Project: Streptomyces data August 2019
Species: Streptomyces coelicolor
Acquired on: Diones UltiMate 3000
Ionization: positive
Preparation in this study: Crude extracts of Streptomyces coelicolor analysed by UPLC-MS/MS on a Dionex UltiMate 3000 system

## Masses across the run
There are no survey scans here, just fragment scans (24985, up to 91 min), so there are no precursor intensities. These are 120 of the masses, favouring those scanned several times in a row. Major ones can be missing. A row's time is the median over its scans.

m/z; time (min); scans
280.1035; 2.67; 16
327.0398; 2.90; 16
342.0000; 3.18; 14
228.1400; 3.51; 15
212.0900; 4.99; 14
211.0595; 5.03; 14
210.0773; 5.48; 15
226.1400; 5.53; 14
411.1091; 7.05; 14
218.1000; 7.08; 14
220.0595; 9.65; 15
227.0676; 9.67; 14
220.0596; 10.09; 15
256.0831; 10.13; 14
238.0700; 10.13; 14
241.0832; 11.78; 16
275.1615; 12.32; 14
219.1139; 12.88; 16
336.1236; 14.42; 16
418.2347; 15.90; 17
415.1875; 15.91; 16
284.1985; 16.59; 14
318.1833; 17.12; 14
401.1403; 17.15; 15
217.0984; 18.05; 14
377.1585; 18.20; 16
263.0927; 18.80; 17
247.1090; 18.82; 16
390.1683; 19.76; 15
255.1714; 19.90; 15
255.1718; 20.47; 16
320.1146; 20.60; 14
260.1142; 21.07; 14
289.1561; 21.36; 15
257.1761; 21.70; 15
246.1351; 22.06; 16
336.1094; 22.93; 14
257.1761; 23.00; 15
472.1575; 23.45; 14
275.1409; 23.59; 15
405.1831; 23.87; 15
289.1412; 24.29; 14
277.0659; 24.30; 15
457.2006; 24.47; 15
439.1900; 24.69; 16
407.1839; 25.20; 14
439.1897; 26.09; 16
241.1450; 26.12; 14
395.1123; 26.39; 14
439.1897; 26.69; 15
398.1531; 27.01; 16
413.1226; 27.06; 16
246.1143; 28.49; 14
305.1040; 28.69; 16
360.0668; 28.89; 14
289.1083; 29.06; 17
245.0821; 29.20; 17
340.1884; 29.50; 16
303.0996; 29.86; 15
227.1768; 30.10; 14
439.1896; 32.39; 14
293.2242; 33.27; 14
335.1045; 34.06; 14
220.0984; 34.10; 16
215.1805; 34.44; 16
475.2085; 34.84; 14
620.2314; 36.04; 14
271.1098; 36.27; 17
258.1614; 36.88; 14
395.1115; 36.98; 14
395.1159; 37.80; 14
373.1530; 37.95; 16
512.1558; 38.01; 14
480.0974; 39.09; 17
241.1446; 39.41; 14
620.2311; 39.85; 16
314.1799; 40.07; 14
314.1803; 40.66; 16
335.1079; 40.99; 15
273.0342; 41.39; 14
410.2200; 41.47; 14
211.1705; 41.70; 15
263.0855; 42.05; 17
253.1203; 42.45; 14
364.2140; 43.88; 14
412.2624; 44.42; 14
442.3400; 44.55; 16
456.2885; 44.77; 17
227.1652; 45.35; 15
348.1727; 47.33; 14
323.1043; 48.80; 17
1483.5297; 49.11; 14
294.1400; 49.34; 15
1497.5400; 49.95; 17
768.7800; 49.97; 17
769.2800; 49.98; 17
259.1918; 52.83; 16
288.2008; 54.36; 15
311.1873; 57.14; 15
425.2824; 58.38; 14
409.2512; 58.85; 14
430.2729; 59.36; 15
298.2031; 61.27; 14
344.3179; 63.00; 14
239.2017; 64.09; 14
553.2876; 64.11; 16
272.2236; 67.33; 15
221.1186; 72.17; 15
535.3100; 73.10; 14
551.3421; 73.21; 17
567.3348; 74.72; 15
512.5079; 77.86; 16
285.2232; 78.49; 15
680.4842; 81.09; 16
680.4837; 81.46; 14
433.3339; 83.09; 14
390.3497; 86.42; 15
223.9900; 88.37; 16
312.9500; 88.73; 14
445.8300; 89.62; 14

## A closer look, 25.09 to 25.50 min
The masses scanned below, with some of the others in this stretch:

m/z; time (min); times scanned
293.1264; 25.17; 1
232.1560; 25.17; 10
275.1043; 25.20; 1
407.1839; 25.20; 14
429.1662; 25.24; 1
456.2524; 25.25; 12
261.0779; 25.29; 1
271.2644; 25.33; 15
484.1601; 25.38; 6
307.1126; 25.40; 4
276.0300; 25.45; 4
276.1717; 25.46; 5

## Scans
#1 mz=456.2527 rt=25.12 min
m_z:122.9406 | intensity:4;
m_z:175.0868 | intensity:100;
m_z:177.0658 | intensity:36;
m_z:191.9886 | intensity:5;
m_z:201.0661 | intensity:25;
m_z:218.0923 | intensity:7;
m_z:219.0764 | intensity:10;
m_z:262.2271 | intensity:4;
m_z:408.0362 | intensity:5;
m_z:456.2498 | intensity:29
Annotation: Tentative composition C25H34N3O5+. (p = 0.80).
Assigned peaks: 456.2498 C25H34N3O5+ precursor | 262.2271 C16H28N3+ | 219.0764 C11H11N2O3+ | 218.0923 C11H12N3O2+ | 201.0661 C11H9N2O2+ | 177.0658 C9H9N2O2+ | 175.0868 C10H11N2O+

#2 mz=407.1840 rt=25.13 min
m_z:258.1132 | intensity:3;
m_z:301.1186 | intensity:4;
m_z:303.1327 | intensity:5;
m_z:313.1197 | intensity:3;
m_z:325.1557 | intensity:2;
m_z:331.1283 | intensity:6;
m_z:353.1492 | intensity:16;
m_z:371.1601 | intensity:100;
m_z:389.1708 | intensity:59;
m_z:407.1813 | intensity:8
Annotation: Ion C20H27N2O7+, likely [M+H]+ of C20H26N2O7; structure open. (p = 0.77).
Assigned peaks: 407.1813 C20H27N2O7+ precursor | 389.1708 C20H25N2O6+ loss of H2O | 371.1601 C20H23N2O5+ loss of 2 H2O | 353.1492 C20H21N2O4+ loss of 3 H2O | 331.1283 C17H19N2O5+ loss of C3H8O2

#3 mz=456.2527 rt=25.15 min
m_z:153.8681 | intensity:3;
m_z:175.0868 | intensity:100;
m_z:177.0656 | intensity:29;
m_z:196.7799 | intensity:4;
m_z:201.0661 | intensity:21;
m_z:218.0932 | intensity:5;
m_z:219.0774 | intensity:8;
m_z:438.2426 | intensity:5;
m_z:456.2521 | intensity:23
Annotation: Tentative composition C25H34N3O5+. (p = 0.80).
Assigned peaks: 456.2521 C25H34N3O5+ precursor | 219.0774 C11H11N2O3+ | 218.0932 C11H12N3O2+ | 201.0661 C11H9N2O2+ | 177.0656 C9H9N2O2+ | 175.0868 C10H11N2O+

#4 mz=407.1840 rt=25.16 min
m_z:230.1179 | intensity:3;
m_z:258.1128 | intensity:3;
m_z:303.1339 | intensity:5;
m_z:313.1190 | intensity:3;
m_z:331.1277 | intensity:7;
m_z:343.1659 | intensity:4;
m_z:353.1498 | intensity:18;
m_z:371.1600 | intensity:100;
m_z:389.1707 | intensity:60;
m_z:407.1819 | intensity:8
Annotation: Ion C20H27N2O7+, likely [M+H]+ of C20H26N2O7; structure open. (p = 0.77).
Assigned peaks: 407.1819 C20H27N2O7+ precursor | 389.1707 C20H25N2O6+ loss of H2O | 371.1600 C20H23N2O5+ loss of 2 H2O | 353.1498 C20H21N2O4+ loss of 3 H2O | 303.1339 C16H19N2O4+

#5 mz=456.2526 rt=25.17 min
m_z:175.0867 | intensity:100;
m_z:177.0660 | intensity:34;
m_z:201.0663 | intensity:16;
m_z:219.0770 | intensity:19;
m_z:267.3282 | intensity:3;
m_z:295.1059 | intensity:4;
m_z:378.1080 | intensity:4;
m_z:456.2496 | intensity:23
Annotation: Tentative composition C25H34N3O5+. (p = 0.80).
Assigned peaks: 456.2496 C25H34N3O5+ precursor | 219.0770 C11H11N2O3+ | 201.0663 C11H9N2O2+ | 177.0660 C9H9N2O2+ | 175.0867 C10H11N2O+

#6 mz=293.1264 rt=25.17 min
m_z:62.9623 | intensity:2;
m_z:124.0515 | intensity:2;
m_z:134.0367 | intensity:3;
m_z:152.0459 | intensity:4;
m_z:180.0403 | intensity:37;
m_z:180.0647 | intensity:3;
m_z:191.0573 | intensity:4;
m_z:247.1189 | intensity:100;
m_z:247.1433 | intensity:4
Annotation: Ion C13H17N4O4+, likely [M+H]+ of C13H16N4O4; structure open. (p = 0.93). Likely class: Carboxylic acids and derivatives.
Assigned peaks: 247.1189 C12H15N4O2+ loss of CH2O2 | 180.0403 C7H6N3O3+ | 152.0459 C6H6N3O2+

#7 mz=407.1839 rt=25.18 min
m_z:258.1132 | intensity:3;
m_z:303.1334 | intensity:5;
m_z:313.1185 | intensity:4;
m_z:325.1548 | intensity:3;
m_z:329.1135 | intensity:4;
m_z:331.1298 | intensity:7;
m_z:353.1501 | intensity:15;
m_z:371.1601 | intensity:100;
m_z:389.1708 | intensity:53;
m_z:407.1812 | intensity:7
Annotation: Ion C20H27N2O7+, likely [M+H]+ of C20H26N2O7; structure open. (p = 0.77).
Assigned peaks: 407.1812 C20H27N2O7+ precursor | 389.1708 C20H25N2O6+ loss of H2O | 371.1601 C20H23N2O5+ loss of 2 H2O | 353.1501 C20H21N2O4+ loss of 3 H2O | 331.1298 C17H19N2O5+ loss of C3H8O2 | 303.1334 C16H19N2O4+

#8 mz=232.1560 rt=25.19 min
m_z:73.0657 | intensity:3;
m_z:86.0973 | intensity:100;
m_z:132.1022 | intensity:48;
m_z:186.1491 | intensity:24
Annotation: Composition C11H22NO4+; not identified further. (p = 1.00). Likely class: Carboxylic acids and derivatives.
Assigned peaks: 186.1491 C10H20NO2+ loss of CH2O2 | 132.1022 C6H14NO2+ | 86.0973 C5H12N+

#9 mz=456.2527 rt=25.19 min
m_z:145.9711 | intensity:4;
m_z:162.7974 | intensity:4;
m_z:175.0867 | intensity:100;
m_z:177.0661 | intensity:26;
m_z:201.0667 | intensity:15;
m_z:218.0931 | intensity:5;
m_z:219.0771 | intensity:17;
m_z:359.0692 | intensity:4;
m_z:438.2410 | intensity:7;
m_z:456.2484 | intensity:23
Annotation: Tentative composition C25H34N3O5+. (p = 0.80).
Assigned peaks: 456.2484 C25H34N3O5+ precursor | 438.2410 C25H32N3O4+ loss of H2O | 219.0771 C11H11N2O3+ | 218.0931 C11H12N3O2+ | 201.0667 C11H9N2O2+ | 177.0661 C9H9N2O2+ | 175.0867 C10H11N2O+

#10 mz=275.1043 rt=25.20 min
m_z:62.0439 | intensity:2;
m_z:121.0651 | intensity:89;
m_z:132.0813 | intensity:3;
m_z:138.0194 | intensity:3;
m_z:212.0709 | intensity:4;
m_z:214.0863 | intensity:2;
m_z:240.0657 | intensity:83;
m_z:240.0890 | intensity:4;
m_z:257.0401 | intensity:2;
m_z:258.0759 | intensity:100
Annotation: Tentative composition C14H15N2O4+. (p = 0.80).
Assigned peaks: 258.0759 C14H12NO4+ loss of NH3 | 240.0657 C14H10NO3+ loss of H2O + NH3 | 121.0651 C8H9O+

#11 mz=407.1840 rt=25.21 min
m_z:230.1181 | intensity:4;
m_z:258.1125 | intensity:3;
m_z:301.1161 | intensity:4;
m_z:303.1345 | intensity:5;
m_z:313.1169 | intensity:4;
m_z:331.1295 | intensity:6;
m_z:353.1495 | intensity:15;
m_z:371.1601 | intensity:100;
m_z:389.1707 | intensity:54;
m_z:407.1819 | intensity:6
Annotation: Ion C20H27N2O7+, likely [M+H]+ of C20H26N2O7; structure open. (p = 0.77).
Assigned peaks: 407.1819 C20H27N2O7+ precursor | 389.1707 C20H25N2O6+ loss of H2O | 371.1601 C20H23N2O5+ loss of 2 H2O | 353.1495 C20H21N2O4+ loss of 3 H2O | 331.1295 C17H19N2O5+ loss of C3H8O2 | 303.1345 C16H19N2O4+ | 230.1181 C14H16NO2+

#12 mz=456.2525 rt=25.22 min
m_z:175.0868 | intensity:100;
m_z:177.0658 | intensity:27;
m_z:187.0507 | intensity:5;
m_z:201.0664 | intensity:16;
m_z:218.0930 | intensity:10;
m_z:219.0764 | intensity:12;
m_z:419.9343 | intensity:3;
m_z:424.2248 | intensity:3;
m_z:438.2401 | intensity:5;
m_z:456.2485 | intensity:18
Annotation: Tentative composition C25H34N3O5+. (p = 0.80).
Assigned peaks: 456.2485 C25H34N3O5+ precursor | 438.2401 C25H32N3O4+ loss of H2O | 219.0764 C11H11N2O3+ | 218.0930 C11H12N3O2+ | 201.0664 C11H9N2O2+ | 187.0507 C10H7N2O2+ | 177.0658 C9H9N2O2+ | 175.0868 C10H11N2O+

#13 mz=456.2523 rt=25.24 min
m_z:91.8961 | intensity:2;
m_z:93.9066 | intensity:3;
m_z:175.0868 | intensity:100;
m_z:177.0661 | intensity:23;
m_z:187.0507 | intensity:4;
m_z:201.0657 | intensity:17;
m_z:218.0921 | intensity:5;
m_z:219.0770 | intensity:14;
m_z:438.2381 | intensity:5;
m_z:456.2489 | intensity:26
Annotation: Tentative composition C25H34N3O5+. (p = 0.80).
Assigned peaks: 456.2489 C25H34N3O5+ precursor | 438.2381 C25H32N3O4+ loss of H2O | 219.0770 C11H11N2O3+ | 218.0921 C11H12N3O2+ | 201.0657 C11H9N2O2+ | 177.0661 C9H9N2O2+ | 175.0868 C10H11N2O+

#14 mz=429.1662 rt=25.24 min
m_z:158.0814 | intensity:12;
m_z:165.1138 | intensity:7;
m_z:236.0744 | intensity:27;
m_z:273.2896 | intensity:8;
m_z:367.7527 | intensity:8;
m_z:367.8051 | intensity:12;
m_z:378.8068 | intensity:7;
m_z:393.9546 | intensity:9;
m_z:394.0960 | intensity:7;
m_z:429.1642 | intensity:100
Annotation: Elutes with scan 2, and the two masses fit one molecule, C20H26N2O7, as [M+H]+ there and [M+Na]+ here. That would make the ion C20H26N2NaO7+.

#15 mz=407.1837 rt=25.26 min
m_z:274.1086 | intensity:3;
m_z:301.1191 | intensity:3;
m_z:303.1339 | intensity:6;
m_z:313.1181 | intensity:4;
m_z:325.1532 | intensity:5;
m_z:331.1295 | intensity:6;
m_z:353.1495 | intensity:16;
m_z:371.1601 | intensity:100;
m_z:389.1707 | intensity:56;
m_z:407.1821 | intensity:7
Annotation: Ion C20H27N2O7+, likely [M+H]+ of C20H26N2O7; structure open. (p = 0.77).
Assigned peaks: 407.1821 C20H27N2O7+ precursor | 389.1707 C20H25N2O6+ loss of H2O | 371.1601 C20H23N2O5+ loss of 2 H2O | 353.1495 C20H21N2O4+ loss of 3 H2O | 331.1295 C17H19N2O5+ loss of C3H8O2 | 303.1339 C16H19N2O4+

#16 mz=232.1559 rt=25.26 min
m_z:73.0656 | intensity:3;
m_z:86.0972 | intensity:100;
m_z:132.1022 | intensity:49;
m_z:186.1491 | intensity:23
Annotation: Composition C11H22NO4+; not identified further. (p = 1.00). Likely class: Carboxylic acids and derivatives.
Assigned peaks: 186.1491 C10H20NO2+ loss of CH2O2 | 132.1022 C6H14NO2+ | 86.0972 C5H12N+

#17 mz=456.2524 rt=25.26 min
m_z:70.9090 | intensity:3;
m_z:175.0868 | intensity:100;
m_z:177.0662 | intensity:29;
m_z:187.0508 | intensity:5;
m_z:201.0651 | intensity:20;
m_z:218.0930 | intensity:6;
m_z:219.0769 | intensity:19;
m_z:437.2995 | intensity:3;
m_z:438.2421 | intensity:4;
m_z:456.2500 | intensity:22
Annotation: Tentative composition C25H34N3O5+. (p = 0.80).
Assigned peaks: 456.2500 C25H34N3O5+ precursor | 219.0769 C11H11N2O3+ | 218.0930 C11H12N3O2+ | 187.0508 C10H7N2O2+ | 177.0662 C9H9N2O2+ | 175.0868 C10H11N2O+

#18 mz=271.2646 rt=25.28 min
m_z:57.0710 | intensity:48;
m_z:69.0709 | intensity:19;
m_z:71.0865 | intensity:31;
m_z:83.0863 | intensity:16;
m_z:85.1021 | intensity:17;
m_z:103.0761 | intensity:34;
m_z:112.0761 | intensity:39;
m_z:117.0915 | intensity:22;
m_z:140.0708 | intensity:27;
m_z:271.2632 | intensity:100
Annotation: Ion C17H35O2+, likely [M+H]+ of C17H34O2; structure open. (p = 0.97). Likely class: Fatty Acyls.
Structure candidates for C17H34O2 [M+H]+, most likely first: Methyl hexadecanoate, CCCCCCCCCCCCCCCC(=O)OC, p=0.37 | not listed, p=0.63
Assigned peaks: 271.2632 C17H35O2+ precursor | 117.0915 C6H13O2+ | 103.0761 C5H11O2+ | 85.1021 C6H13+ | 83.0863 C6H11+ | 71.0865 C5H11+ | 69.0709 C5H9+ | 57.0710 C4H9+

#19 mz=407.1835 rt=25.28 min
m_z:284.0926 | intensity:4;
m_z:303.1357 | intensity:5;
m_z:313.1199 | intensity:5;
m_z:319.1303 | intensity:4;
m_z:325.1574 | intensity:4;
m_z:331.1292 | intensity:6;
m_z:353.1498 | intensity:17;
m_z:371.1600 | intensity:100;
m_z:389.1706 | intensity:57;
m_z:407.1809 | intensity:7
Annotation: Ion C20H27N2O7+, likely [M+H]+ of C20H26N2O7; structure open. (p = 0.77).
Assigned peaks: 407.1809 C20H27N2O7+ precursor | 389.1706 C20H25N2O6+ loss of H2O | 371.1600 C20H23N2O5+ loss of 2 H2O | 353.1498 C20H21N2O4+ loss of 3 H2O | 331.1292 C17H19N2O5+ loss of C3H8O2 | 325.1574 C19H21N2O3+ | 313.1199 C17H17N2O4+ | 303.1357 C16H19N2O4+

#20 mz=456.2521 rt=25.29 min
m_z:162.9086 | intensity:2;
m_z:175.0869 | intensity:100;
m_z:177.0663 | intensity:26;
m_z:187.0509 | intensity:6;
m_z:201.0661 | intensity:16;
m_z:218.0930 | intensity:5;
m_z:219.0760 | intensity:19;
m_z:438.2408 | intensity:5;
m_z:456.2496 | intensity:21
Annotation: Tentative composition C25H34N3O5+. (p = 0.80).
Assigned peaks: 456.2496 C25H34N3O5+ precursor | 438.2408 C25H32N3O4+ loss of H2O | 219.0760 C11H11N2O3+ | 218.0930 C11H12N3O2+ | 201.0661 C11H9N2O2+ | 187.0509 C10H7N2O2+ | 177.0663 C9H9N2O2+ | 175.0869 C10H11N2O+

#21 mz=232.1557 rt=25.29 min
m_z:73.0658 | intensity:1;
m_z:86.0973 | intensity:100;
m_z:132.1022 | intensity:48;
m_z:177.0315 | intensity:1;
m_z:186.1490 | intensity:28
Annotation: Composition C11H22NO4+; not identified further. (p = 1.00). Likely class: Carboxylic acids and derivatives.
Assigned peaks: 186.1490 C10H20NO2+ loss of CH2O2 | 132.1022 C6H14NO2+ | 86.0973 C5H12N+

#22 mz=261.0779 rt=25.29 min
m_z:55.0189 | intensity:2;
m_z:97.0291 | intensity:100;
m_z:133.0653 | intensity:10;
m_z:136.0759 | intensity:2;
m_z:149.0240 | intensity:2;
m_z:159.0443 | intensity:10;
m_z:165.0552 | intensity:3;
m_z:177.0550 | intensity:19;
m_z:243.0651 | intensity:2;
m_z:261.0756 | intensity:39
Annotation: Ion C14H13O5+, likely [M+H]+ of C14H12O5; structure open. (p = 0.83).
Assigned peaks: 261.0756 C14H13O5+ precursor | 177.0550 C10H9O3+ loss of C4H4O2 | 159.0443 C10H7O2+ | 133.0653 C9H9O+ | 97.0291 C5H5O2+

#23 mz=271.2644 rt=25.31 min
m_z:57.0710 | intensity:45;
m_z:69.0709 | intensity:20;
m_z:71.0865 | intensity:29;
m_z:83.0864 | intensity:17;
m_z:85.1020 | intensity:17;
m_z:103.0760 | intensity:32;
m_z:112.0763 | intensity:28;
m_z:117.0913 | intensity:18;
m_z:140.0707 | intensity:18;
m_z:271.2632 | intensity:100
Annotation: Ion C17H35O2+, likely [M+H]+ of C17H34O2; structure open. (p = 0.97). Likely class: Fatty Acyls.
Structure candidates for C17H34O2 [M+H]+, most likely first: Methyl hexadecanoate, CCCCCCCCCCCCCCCC(=O)OC, p=0.38 | not listed, p=0.62
Assigned peaks: 271.2632 C17H35O2+ precursor | 117.0913 C6H13O2+ | 103.0760 C5H11O2+ | 85.1020 C6H13+ | 83.0864 C6H11+ | 71.0865 C5H11+ | 69.0709 C5H9+ | 57.0710 C4H9+

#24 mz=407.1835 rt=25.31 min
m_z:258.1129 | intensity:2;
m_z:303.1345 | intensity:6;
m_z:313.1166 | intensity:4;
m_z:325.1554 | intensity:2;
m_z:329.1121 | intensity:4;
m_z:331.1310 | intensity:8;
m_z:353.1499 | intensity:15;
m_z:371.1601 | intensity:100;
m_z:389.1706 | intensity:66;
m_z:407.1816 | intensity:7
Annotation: Ion C20H27N2O7+, likely [M+H]+ of C20H26N2O7; structure open. (p = 0.77).
Assigned peaks: 407.1816 C20H27N2O7+ precursor | 389.1706 C20H25N2O6+ loss of H2O | 371.1601 C20H23N2O5+ loss of 2 H2O | 353.1499 C20H21N2O4+ loss of 3 H2O | 331.1310 C17H19N2O5+ loss of C3H8O2 | 303.1345 C16H19N2O4+

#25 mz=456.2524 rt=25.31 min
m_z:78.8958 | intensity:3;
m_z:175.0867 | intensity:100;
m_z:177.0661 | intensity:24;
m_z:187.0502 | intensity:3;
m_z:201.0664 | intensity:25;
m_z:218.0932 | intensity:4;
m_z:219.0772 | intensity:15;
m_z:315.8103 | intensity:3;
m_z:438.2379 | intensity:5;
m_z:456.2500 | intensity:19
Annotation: Tentative composition C25H34N3O5+. (p = 0.80).
Assigned peaks: 456.2500 C25H34N3O5+ precursor | 438.2379 C25H32N3O4+ loss of H2O | 219.0772 C11H11N2O3+ | 218.0932 C11H12N3O2+ | 201.0664 C11H9N2O2+ | 177.0661 C9H9N2O2+ | 175.0867 C10H11N2O+

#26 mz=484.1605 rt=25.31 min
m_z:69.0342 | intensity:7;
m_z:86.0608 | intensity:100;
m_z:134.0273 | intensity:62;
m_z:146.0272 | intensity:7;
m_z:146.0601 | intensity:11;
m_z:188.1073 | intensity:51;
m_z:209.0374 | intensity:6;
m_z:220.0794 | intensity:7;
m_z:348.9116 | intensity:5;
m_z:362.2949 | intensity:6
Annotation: Low-mass fragments fit 86.0608 C4H8NO+, 69.0342 C4H5O+.

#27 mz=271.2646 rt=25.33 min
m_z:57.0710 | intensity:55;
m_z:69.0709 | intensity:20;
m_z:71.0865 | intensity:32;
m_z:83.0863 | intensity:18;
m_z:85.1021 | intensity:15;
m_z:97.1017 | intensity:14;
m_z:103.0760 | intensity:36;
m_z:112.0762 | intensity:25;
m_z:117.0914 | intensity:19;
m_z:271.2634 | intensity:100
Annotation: Ion C17H35O2+, likely [M+H]+ of C17H34O2; structure open. (p = 0.97). Likely class: Fatty Acyls.
Structure candidates for C17H34O2 [M+H]+, most likely first: Methyl hexadecanoate, CCCCCCCCCCCCCCCC(=O)OC, p=0.38 | not listed, p=0.62
Assigned peaks: 271.2634 C17H35O2+ precursor | 117.0914 C6H13O2+ | 103.0760 C5H11O2+ | 97.1017 C7H13+ | 85.1021 C6H13+ | 83.0863 C6H11+ | 71.0865 C5H11+ | 69.0709 C5H9+ | 57.0710 C4H9+

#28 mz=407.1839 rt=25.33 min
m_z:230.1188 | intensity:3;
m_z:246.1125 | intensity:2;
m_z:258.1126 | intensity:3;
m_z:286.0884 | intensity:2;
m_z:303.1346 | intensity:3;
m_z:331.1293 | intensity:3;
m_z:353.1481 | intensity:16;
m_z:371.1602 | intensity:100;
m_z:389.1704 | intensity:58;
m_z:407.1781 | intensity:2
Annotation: Ion C20H27N2O7+, likely [M+H]+ of C20H26N2O7; structure open. (p = 0.78).
Assigned peaks: 407.1781 C20H27N2O7+ precursor | 389.1704 C20H25N2O6+ loss of H2O | 371.1602 C20H23N2O5+ loss of 2 H2O | 353.1481 C17H23NO7+•

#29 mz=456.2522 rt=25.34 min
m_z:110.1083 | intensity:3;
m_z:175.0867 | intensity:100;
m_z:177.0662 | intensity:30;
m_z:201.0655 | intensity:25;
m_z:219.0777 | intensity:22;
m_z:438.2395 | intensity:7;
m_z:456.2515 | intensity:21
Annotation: Tentative composition C25H34N3O5+. (p = 0.80).
Assigned peaks: 456.2515 C25H34N3O5+ precursor | 438.2395 C25H32N3O4+ loss of H2O | 219.0777 C11H11N2O3+ | 201.0655 C11H9N2O2+ | 177.0662 C9H9N2O2+ | 175.0867 C10H11N2O+

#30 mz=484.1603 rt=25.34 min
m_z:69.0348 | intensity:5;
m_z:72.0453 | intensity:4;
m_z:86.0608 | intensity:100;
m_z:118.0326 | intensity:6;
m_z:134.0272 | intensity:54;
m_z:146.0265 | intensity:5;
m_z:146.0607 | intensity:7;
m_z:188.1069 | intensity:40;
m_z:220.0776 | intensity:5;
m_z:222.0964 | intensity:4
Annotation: Low-mass fragments fit 86.0608 C4H8NO+. Formula candidates: C29H26NO4S+ 0.13.

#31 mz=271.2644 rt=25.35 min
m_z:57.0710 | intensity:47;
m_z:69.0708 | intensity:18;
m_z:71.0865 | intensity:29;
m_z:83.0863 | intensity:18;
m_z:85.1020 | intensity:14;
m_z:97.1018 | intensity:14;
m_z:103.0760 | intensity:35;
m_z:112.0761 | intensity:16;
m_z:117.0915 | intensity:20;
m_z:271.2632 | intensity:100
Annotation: Ion C17H35O2+, likely [M+H]+ of C17H34O2; structure open. (p = 0.98).
Structure candidates for C17H34O2 [M+H]+, most likely first: Methyl hexadecanoate, CCCCCCCCCCCCCCCC(=O)OC, p=0.38 | not listed, p=0.62
Assigned peaks: 271.2632 C17H35O2+ precursor | 117.0915 C6H13O2+ | 103.0760 C5H11O2+ | 97.1018 C7H13+ | 85.1020 C6H13+ | 83.0863 C6H11+ | 71.0865 C5H11+ | 69.0708 C5H9+ | 57.0710 C4H9+

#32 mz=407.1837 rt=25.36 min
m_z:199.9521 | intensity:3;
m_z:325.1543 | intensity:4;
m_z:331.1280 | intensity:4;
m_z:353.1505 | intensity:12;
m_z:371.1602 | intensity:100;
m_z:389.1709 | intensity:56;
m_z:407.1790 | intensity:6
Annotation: Ion C20H27N2O7+, likely [M+H]+ of C20H26N2O7; structure open. (p = 0.78).
Assigned peaks: 407.1790 C20H27N2O7+ precursor | 389.1709 C20H25N2O6+ loss of H2O | 371.1602 C20H23N2O5+ loss of 2 H2O | 353.1505 C20H21N2O4+ loss of 3 H2O | 331.1280 C17H19N2O5+ loss of C3H8O2 | 325.1543 C19H21N2O3+

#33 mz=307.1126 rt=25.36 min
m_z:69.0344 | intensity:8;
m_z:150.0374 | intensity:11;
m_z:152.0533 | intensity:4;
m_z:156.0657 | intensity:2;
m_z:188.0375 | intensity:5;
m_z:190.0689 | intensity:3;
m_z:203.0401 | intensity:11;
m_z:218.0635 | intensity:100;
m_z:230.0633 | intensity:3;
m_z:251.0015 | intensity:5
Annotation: Tentative composition C15H19N2O3S+. (p = 0.68).
Assigned peaks: 218.0635 C12H12NOS+ loss of C3H7NO2 | 203.0401 C11H9NOS+• | 188.0375 C7H10NO3S+ | 150.0374 C8H8NS+ | 69.0344 C4H5O+

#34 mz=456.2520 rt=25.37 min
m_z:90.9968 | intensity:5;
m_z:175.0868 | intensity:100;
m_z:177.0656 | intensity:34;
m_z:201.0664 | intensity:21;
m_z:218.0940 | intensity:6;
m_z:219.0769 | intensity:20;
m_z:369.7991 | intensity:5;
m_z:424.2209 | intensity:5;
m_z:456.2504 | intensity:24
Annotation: Tentative composition C25H34N3O5+. (p = 0.80).
Assigned peaks: 456.2504 C25H34N3O5+ precursor | 219.0769 C11H11N2O3+ | 201.0664 C11H9N2O2+ | 177.0656 C9H9N2O2+ | 175.0868 C10H11N2O+

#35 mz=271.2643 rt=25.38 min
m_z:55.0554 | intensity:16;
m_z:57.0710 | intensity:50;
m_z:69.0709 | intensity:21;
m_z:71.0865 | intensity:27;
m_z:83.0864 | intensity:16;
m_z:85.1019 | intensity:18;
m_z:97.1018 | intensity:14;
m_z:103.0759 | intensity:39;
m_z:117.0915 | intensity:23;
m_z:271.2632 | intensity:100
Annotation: Ion C17H35O2+, likely [M+H]+ of C17H34O2; structure open. (p = 0.98). Likely class: Fatty Acyls.
Structure candidates for C17H34O2 [M+H]+, most likely first: Methyl hexadecanoate, CCCCCCCCCCCCCCCC(=O)OC, p=0.38 | not listed, p=0.62
Assigned peaks: 271.2632 C17H35O2+ precursor | 117.0915 C6H13O2+ | 103.0759 C5H11O2+ | 97.1018 C7H13+ | 85.1019 C6H13+ | 83.0864 C6H11+ | 71.0865 C5H11+ | 69.0709 C5H9+ | 57.0710 C4H9+ | 55.0554 C4H7+

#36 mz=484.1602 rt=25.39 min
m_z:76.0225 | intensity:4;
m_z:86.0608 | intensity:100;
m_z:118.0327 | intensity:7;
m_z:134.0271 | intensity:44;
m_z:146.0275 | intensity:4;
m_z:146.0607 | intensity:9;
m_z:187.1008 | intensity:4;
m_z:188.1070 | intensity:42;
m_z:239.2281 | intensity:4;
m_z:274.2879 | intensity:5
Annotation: Low-mass fragments fit 86.0608 C4H8NO+. Formula candidates: C29H26NO4S+ 0.10.

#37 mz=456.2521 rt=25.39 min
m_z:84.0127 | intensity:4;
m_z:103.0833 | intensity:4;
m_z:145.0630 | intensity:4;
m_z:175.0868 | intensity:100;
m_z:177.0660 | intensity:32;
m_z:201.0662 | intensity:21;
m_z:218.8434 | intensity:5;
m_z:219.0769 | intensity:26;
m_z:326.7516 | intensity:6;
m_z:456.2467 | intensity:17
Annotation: Tentative composition C25H34N3O5+. (p = 0.80).
Assigned peaks: 456.2467 C25H34N3O5+ precursor | 219.0769 C11H11N2O3+ | 201.0662 C11H9N2O2+ | 177.0660 C9H9N2O2+ | 175.0868 C10H11N2O+

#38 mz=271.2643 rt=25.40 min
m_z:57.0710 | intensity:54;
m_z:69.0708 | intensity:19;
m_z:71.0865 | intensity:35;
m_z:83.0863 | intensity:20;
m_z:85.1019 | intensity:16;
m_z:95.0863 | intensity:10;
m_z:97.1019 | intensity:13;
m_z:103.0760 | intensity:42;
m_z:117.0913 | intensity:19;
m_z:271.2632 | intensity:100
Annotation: Ion C17H35O2+, likely [M+H]+ of C17H34O2; structure open. (p = 0.98).
Structure candidates for C17H34O2 [M+H]+, most likely first: Methyl hexadecanoate, CCCCCCCCCCCCCCCC(=O)OC, p=0.38 | not listed, p=0.62
Assigned peaks: 271.2632 C17H35O2+ precursor | 117.0913 C6H13O2+ | 103.0760 C5H11O2+ | 97.1019 C7H13+ | 95.0863 C7H11+ | 85.1019 C6H13+ | 83.0863 C6H11+ | 71.0865 C5H11+ | 69.0708 C5H9+ | 57.0710 C4H9+

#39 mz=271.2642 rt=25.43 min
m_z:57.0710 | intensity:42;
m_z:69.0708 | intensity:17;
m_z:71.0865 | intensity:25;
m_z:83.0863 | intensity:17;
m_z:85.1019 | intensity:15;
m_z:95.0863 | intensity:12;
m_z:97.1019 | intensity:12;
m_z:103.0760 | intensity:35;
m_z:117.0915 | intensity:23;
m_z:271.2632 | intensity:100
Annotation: Ion C17H35O2+, likely [M+H]+ of C17H34O2; structure open. (p = 0.98). Likely class: Fatty Acyls.
Structure candidates for C17H34O2 [M+H]+, most likely first: Methyl hexadecanoate, CCCCCCCCCCCCCCCC(=O)OC, p=0.38 | not listed, p=0.62
Assigned peaks: 271.2632 C17H35O2+ precursor | 117.0915 C6H13O2+ | 103.0760 C5H11O2+ | 97.1019 C7H13+ | 95.0863 C7H11+ | 85.1019 C6H13+ | 83.0863 C6H11+ | 71.0865 C5H11+ | 69.0708 C5H9+ | 57.0710 C4H9+

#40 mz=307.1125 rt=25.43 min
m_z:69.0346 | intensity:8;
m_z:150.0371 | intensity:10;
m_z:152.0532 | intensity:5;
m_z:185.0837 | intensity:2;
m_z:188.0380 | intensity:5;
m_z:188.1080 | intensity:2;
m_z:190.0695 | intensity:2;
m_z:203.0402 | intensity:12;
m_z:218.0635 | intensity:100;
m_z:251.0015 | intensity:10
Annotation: Tentative composition C15H19N2O3S+. (p = 0.68).
Assigned peaks: 218.0635 C12H12NOS+ loss of C3H7NO2 | 203.0402 C11H9NOS+• | 188.0380 C7H10NO3S+ | 152.0532 C8H10NS+ | 150.0371 C8H8NS+ | 69.0346 C4H5O+

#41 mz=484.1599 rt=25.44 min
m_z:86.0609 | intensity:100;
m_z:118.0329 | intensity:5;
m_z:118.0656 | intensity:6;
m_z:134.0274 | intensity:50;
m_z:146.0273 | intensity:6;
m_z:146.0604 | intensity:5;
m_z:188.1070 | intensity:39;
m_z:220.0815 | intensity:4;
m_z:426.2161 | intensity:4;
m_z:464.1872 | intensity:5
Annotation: Low-mass fragments fit 118.0656 C8H8N+, 86.0609 C4H8NO+.

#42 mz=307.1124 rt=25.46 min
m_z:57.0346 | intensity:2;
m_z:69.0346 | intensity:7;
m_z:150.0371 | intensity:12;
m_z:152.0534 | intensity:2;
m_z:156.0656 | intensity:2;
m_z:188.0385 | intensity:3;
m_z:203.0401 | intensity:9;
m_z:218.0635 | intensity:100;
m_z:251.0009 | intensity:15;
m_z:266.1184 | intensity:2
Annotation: Tentative composition C15H19N2O3S+. (p = 0.68).
Assigned peaks: 218.0635 C12H12NOS+ loss of C3H7NO2 | 150.0371 C8H8NS+ | 69.0346 C4H5O+

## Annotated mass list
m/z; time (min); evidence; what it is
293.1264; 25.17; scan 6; probably C13H16N4O4 [M+H]+
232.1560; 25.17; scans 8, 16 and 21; C11H22NO4+
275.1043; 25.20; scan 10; tentatively C14H15N2O4+
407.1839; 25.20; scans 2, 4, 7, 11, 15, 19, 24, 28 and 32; probably C20H26N2O7 [M+H]+
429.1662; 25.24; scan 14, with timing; probably [M+Na]+ of the molecule that gives 407.1839 (C20H26N2O7)
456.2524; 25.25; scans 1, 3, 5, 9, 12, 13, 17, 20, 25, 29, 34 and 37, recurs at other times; tentatively C25H34N3O5+ (perhaps background, or a peak's tail)
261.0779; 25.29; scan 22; probably C14H12O5 [M+H]+
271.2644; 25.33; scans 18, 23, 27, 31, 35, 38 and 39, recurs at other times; probably C17H34O2 [M+H]+ (perhaps background, or a peak's tail)
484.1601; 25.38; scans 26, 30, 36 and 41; unassigned
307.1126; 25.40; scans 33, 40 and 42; tentatively C15H19N2O3S+
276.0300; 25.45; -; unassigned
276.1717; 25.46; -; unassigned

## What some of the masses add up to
- At 25.20 min, 2 masses probably come from one molecule, C20H26N2O7: 407.1839 [M+H]+ and 429.1662 [M+Na]+.